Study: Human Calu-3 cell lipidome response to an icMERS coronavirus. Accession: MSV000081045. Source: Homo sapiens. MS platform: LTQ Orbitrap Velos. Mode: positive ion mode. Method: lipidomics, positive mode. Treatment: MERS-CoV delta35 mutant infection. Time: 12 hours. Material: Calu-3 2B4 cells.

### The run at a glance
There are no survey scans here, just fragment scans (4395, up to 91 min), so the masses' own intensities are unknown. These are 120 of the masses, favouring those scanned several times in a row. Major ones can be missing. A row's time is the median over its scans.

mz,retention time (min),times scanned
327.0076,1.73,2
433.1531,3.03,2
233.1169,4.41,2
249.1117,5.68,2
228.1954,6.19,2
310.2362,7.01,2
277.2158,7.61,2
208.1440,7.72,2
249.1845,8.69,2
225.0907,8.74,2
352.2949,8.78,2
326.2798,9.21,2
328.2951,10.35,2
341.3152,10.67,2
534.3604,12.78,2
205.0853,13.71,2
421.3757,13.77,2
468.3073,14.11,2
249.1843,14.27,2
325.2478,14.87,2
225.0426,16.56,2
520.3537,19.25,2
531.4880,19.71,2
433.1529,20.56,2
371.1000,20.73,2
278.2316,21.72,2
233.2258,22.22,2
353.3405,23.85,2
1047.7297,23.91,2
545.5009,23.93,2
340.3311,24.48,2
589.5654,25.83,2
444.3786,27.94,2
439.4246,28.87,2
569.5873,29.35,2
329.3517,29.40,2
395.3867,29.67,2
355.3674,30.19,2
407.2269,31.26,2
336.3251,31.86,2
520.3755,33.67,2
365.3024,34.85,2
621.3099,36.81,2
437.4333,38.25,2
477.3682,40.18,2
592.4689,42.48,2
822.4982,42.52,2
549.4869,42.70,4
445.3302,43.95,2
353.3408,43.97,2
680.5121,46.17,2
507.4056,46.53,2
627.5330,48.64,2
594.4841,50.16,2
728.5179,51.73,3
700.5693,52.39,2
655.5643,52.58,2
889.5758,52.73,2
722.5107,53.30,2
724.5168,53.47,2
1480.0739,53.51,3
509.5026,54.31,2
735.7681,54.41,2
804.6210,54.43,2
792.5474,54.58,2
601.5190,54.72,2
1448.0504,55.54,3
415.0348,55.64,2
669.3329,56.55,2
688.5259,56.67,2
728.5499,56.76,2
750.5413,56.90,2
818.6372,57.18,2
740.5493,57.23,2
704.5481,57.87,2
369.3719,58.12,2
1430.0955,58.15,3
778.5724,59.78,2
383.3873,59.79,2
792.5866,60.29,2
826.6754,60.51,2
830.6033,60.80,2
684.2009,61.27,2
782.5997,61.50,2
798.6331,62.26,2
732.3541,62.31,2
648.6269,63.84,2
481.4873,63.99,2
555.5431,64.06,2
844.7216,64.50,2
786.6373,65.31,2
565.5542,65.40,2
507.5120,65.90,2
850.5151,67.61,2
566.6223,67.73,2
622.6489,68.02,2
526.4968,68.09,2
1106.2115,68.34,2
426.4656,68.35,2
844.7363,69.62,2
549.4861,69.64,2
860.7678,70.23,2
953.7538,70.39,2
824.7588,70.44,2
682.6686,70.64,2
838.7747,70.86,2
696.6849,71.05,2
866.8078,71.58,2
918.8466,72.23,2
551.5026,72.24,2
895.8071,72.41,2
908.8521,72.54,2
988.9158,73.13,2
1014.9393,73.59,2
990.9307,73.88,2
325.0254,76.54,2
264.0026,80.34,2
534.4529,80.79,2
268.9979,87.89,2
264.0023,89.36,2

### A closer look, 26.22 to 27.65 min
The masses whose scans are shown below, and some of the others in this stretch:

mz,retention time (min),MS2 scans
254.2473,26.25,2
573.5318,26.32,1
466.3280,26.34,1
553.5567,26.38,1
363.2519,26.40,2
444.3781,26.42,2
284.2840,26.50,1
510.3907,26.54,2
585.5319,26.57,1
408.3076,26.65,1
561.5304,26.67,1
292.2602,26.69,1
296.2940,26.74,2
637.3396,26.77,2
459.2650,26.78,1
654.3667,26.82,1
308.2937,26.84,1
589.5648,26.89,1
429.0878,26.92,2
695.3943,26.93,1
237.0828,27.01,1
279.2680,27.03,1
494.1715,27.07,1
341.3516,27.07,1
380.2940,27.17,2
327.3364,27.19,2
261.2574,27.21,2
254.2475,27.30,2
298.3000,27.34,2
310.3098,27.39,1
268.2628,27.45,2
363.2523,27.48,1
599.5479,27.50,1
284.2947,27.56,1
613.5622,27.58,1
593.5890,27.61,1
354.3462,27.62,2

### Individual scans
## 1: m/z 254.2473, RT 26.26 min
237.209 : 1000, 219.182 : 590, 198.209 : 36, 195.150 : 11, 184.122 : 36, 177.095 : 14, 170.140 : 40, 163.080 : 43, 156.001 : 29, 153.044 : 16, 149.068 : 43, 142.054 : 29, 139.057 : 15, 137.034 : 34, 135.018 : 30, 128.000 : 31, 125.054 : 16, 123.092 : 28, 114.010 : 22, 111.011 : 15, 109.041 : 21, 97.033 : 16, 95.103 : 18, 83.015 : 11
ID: Best ion formula, uncertain: C16H32NO+.

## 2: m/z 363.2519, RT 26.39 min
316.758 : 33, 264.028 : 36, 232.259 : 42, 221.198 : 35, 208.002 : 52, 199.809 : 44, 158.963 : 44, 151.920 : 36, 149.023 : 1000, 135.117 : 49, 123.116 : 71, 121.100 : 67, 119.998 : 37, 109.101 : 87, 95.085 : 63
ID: Best ion formula, uncertain: C22H35O4+. A better scan would help confirm this.
Peaks:
  m/z 149.023 C8H5O3+
  m/z 135.117 C10H15+
  m/z 123.116 C9H15+
  m/z 121.100 C9H13+
  m/z 109.101 C8H13+
  m/z 95.085 C7H11+

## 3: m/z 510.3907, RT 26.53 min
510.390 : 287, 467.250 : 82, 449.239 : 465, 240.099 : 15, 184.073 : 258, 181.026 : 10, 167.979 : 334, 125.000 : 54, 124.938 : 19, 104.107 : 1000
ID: A weak lead: LPC O-18:0, C26H56NO6P, [M+H]+.
Peaks:
  m/z 510.390 C26H57NO6P+ (precursor)
  m/z 184.073 C5H15NO4P+
  m/z 125.000 C2H6O4P+
  m/z 104.107 C5H14NO+

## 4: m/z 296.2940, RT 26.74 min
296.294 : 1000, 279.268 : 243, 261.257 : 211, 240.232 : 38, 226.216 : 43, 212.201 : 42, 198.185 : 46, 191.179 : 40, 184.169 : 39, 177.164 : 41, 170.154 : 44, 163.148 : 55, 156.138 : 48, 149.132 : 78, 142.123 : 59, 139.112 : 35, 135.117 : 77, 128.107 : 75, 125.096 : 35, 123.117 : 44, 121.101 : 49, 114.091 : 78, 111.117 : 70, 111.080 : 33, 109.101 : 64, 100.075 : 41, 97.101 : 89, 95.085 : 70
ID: A weak lead: FA 19:1 amide, C19H37NO, [M+H]+.
Peaks:
  m/z 296.294 C19H38NO+ (precursor)
  m/z 279.268 C19H35O+ (NH3 lost)
  m/z 261.257 C19H33+ (H2O + NH3 lost)
  m/z 240.232 C15H30NO+ (C4H8 lost)
  m/z 226.216 C14H28NO+ (C5H10 lost)
  m/z 212.201 C13H26NO+ (C6H12 lost)
  m/z 198.185 C12H24NO+ (C7H14 lost)
  m/z 184.169 C11H22NO+ (C8H16 lost)
  m/z 170.154 C10H20NO+ (C9H18 lost)
  m/z 156.138 C9H18NO+ (C10H20 lost)
  m/z 149.132 C11H17+
  m/z 142.123 C8H16NO+ (C11H22 lost)
  m/z 139.112 C9H15O+ (C10H23N lost)
  m/z 135.117 C10H15+
  m/z 128.107 C7H14NO+ (C12H24 lost)
  m/z 125.096 C8H13O+ (C11H25N lost)
  m/z 123.117 C9H15+ (C10H23NO lost)
  m/z 121.101 C9H13+
  m/z 114.091 C6H12NO+ (C13H26 lost)
  m/z 111.117 C8H15+ (C11H23NO lost)
  m/z 111.080 C7H11O+ (C12H27N lost)
  m/z 109.101 C8H13+ (C11H25NO lost)
  m/z 100.075 C5H10NO+ (C14H28 lost)
  m/z 97.101 C7H13+ (C12H25NO lost)
  m/z 95.085 C7H11+

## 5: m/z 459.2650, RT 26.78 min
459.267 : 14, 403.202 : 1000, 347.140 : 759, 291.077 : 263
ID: Best ion formula, uncertain: C27H40O4P+.
Peaks:
  m/z 459.267 C27H40O4P+ (precursor)
  m/z 403.202 C23H32O4P+ (C4H8 lost)
  m/z 347.140 C19H24O4P+ (C8H16 lost)
  m/z 291.077 C15H16O4P+ (C12H24 lost)

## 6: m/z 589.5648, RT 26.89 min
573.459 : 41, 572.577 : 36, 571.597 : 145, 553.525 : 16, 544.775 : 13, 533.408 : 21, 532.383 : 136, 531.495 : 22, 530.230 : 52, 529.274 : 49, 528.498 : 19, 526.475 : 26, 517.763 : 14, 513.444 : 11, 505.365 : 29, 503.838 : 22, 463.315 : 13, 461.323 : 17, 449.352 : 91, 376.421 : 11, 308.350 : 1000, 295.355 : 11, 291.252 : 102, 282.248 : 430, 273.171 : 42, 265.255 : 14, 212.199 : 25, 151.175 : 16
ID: Best ion formula, uncertain: C38H73N2O2+. A better scan would help confirm this. Some main peaks are unassigned, so the spectrum may be mixed.

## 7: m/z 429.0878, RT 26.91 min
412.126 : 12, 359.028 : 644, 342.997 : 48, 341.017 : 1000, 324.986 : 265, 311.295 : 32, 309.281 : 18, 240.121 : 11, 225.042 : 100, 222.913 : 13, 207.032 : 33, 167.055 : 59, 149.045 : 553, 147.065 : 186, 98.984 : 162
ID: Reads as siloxane background ion.

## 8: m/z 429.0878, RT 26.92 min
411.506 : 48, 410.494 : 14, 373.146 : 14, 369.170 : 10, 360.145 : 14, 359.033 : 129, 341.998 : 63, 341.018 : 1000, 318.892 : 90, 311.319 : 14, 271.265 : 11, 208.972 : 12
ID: Reads as siloxane background ion. A better scan would help confirm this.

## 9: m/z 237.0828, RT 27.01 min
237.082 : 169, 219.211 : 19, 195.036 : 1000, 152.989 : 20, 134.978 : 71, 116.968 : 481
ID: Reads as inorganic or metal-containing ion.

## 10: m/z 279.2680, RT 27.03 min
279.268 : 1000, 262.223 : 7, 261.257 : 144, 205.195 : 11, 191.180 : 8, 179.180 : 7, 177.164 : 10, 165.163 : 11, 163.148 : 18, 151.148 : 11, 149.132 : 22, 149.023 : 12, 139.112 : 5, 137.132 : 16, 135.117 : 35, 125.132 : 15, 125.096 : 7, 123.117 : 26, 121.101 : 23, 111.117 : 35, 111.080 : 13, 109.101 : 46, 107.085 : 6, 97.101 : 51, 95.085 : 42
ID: A weak lead: FA 19:1, C19H36O2, [M+H-H2O]+.
Peaks:
  m/z 279.268 C19H35O+ (precursor)
  m/z 261.257 C19H33+ (H2O lost)
  m/z 205.195 C15H25+ (C4H10O lost)
  m/z 191.180 C14H23+ (C5H12O lost)
  m/z 179.180 C13H23+ (C6H12O lost)
  m/z 177.164 C13H21+ (C6H14O lost)
  m/z 165.163 C12H21+ (C7H14O lost)
  m/z 163.148 C12H19+ (C7H16O lost)
  m/z 151.148 C11H19+ (C8H16O lost)
  m/z 149.132 C11H17+ (C8H18O lost)
  m/z 137.132 C10H17+ (C9H18O lost)
  m/z 135.117 C10H15+ (C9H20O lost)
  m/z 125.132 C9H17+ (C10H18O lost)
  m/z 125.096 C8H13O+ (C11H22 lost)
  m/z 123.117 C9H15+ (C10H20O lost)
  m/z 121.101 C9H13+ (C10H22O lost)
  m/z 111.117 C8H15+ (C11H20O lost)
  m/z 111.080 C7H11O+ (C12H24 lost)
  m/z 109.101 C8H13+ (C11H22O lost)
  m/z 97.101 C7H13+ (C12H22O lost)
  m/z 95.085 C7H11+ (C12H24O lost)

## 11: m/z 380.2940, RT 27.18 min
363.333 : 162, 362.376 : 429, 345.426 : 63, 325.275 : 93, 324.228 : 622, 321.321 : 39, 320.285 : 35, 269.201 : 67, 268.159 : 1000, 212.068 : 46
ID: Composition C26H38NO+; not identified further. A better scan would help confirm this.

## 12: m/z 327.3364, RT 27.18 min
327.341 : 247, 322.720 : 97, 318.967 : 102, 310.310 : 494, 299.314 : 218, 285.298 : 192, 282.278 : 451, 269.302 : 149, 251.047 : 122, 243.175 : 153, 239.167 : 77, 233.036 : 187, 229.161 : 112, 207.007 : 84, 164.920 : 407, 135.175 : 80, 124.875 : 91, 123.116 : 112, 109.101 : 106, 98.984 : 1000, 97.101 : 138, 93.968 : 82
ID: Best ion formula, uncertain: C20H43N2O+. This ion alone may not settle the call.

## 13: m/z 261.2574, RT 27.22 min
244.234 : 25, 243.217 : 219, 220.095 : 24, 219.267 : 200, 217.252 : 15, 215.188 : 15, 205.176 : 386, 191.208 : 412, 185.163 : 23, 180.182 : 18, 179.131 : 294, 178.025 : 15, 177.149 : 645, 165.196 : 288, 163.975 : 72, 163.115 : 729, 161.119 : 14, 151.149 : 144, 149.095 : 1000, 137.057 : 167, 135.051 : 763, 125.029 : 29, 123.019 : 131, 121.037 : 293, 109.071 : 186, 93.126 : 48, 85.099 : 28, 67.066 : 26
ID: Best ion formula, uncertain: C19H33+. A better scan would help confirm this. Some main peaks are unassigned, so the spectrum may be mixed.

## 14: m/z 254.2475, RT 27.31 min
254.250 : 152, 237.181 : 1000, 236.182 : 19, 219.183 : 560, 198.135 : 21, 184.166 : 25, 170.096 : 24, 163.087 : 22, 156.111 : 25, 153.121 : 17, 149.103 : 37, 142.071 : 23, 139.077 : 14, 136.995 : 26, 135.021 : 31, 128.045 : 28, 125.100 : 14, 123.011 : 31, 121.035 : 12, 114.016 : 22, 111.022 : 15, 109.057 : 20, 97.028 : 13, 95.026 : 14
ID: Composition C16H32NO+; not identified further. A better scan would help confirm this. Some main peaks are unassigned, so the spectrum may be mixed.

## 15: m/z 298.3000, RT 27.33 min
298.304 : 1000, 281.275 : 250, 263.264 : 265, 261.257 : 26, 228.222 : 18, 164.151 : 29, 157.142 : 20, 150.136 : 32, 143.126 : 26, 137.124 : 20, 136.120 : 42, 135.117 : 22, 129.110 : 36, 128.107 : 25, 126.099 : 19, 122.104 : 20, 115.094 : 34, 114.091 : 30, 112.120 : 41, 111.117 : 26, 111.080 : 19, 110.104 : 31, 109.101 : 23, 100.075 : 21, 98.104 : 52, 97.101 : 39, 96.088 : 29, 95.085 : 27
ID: Neutral losses: NH3 to 281.275, H2O + NH3 to 263.264. Low-mass fragments fit 97.101 C7H13+, 95.085 C7H11+.

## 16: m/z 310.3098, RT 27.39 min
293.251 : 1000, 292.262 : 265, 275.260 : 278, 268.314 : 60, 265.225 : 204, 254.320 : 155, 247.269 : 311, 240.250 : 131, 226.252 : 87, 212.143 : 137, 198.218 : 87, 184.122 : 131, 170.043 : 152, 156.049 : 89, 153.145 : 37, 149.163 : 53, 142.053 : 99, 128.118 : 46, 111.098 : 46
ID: Best ion formula, uncertain: C20H40NO+. A better scan would help confirm this.

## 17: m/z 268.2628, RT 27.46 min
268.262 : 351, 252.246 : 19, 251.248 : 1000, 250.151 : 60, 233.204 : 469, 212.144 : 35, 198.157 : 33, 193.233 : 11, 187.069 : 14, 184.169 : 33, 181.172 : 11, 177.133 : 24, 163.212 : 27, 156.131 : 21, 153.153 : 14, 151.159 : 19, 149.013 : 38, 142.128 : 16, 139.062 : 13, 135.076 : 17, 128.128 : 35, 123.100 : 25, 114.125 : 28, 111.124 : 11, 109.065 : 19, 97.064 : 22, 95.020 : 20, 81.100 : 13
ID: Composition C17H34NO+; not identified further. A better scan would help confirm this. Some main peaks are unassigned, so the spectrum may be mixed.

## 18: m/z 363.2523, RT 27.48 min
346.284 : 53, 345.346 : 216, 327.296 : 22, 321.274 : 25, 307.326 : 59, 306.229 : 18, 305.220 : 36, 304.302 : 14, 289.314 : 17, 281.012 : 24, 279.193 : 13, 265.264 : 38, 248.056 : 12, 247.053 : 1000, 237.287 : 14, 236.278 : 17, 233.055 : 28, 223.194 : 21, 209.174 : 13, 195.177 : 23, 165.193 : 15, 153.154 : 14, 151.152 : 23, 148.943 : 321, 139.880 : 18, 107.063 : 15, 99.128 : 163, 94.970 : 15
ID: Composition C22H35O4+; not identified further. A better scan would help confirm this. Some main peaks are unassigned, so the spectrum may be mixed.

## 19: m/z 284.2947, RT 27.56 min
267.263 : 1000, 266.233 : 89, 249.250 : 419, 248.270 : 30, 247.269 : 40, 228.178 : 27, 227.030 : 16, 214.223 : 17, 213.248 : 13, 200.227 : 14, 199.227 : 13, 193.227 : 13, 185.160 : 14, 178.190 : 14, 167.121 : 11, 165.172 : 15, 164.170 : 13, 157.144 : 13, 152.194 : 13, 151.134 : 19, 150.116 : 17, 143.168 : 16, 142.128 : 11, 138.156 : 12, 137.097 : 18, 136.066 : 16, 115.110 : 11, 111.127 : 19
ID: Best ion formula, uncertain: C18H38NO+.

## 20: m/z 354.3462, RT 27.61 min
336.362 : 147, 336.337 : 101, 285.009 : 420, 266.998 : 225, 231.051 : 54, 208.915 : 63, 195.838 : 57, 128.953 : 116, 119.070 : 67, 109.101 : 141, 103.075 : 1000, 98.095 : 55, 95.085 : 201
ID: Low-mass fragments fit 119.070 C5H11O3+, 109.101 C8H13+, 103.075 C5H11O2+, 95.085 C7H11+.

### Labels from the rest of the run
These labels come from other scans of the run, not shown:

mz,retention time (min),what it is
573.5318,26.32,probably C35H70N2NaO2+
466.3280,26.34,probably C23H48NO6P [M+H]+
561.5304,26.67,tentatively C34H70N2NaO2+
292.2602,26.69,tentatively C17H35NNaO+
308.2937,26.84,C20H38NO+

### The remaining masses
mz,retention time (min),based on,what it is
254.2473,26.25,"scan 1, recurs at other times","tentatively C16H32NO+ (perhaps background, or a peak's tail)"
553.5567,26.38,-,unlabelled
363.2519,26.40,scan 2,tentatively C22H35O4+
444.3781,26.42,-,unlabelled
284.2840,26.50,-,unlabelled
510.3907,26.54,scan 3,"tentatively LPC O-18:0, C26H56NO6P [M+H]+"
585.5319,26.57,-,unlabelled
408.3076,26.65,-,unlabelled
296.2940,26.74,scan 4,"tentatively FA 19:1 amide, C19H37NO [M+H]+, usually a lab contaminant"
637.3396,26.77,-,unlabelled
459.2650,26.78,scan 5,tentatively C27H40O4P+
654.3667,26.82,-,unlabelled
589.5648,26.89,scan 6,tentatively C38H73N2O2+ (the spectrum may be mixed)
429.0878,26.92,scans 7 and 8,probably a siloxane background ion
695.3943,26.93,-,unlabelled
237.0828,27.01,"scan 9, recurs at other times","probably an inorganic or metal-containing ion (perhaps background, or a peak's tail)"
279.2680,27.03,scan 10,"tentatively FA 19:1, C19H36O2 [M+H-H2O]+"
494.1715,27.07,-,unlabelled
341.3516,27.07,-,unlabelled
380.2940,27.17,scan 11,probably C26H38NO+
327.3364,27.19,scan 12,tentatively C20H43N2O+
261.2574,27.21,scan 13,tentatively C19H33+ (the spectrum may be mixed)
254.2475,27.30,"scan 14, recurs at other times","probably C16H32NO+ (the spectrum may be mixed) (perhaps background, or a peak's tail)"
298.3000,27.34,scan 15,unlabelled
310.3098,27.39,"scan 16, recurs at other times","tentatively C20H40NO+ (perhaps background, or a peak's tail)"
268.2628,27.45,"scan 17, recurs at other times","probably C17H34NO+ (the spectrum may be mixed) (perhaps background, or a peak's tail)"
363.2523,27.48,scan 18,probably C22H35O4+ (the spectrum may be mixed)
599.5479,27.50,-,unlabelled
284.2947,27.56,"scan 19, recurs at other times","tentatively C18H38NO+ (perhaps background, or a peak's tail)"
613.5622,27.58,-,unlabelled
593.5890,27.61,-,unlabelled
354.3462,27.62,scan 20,unlabelled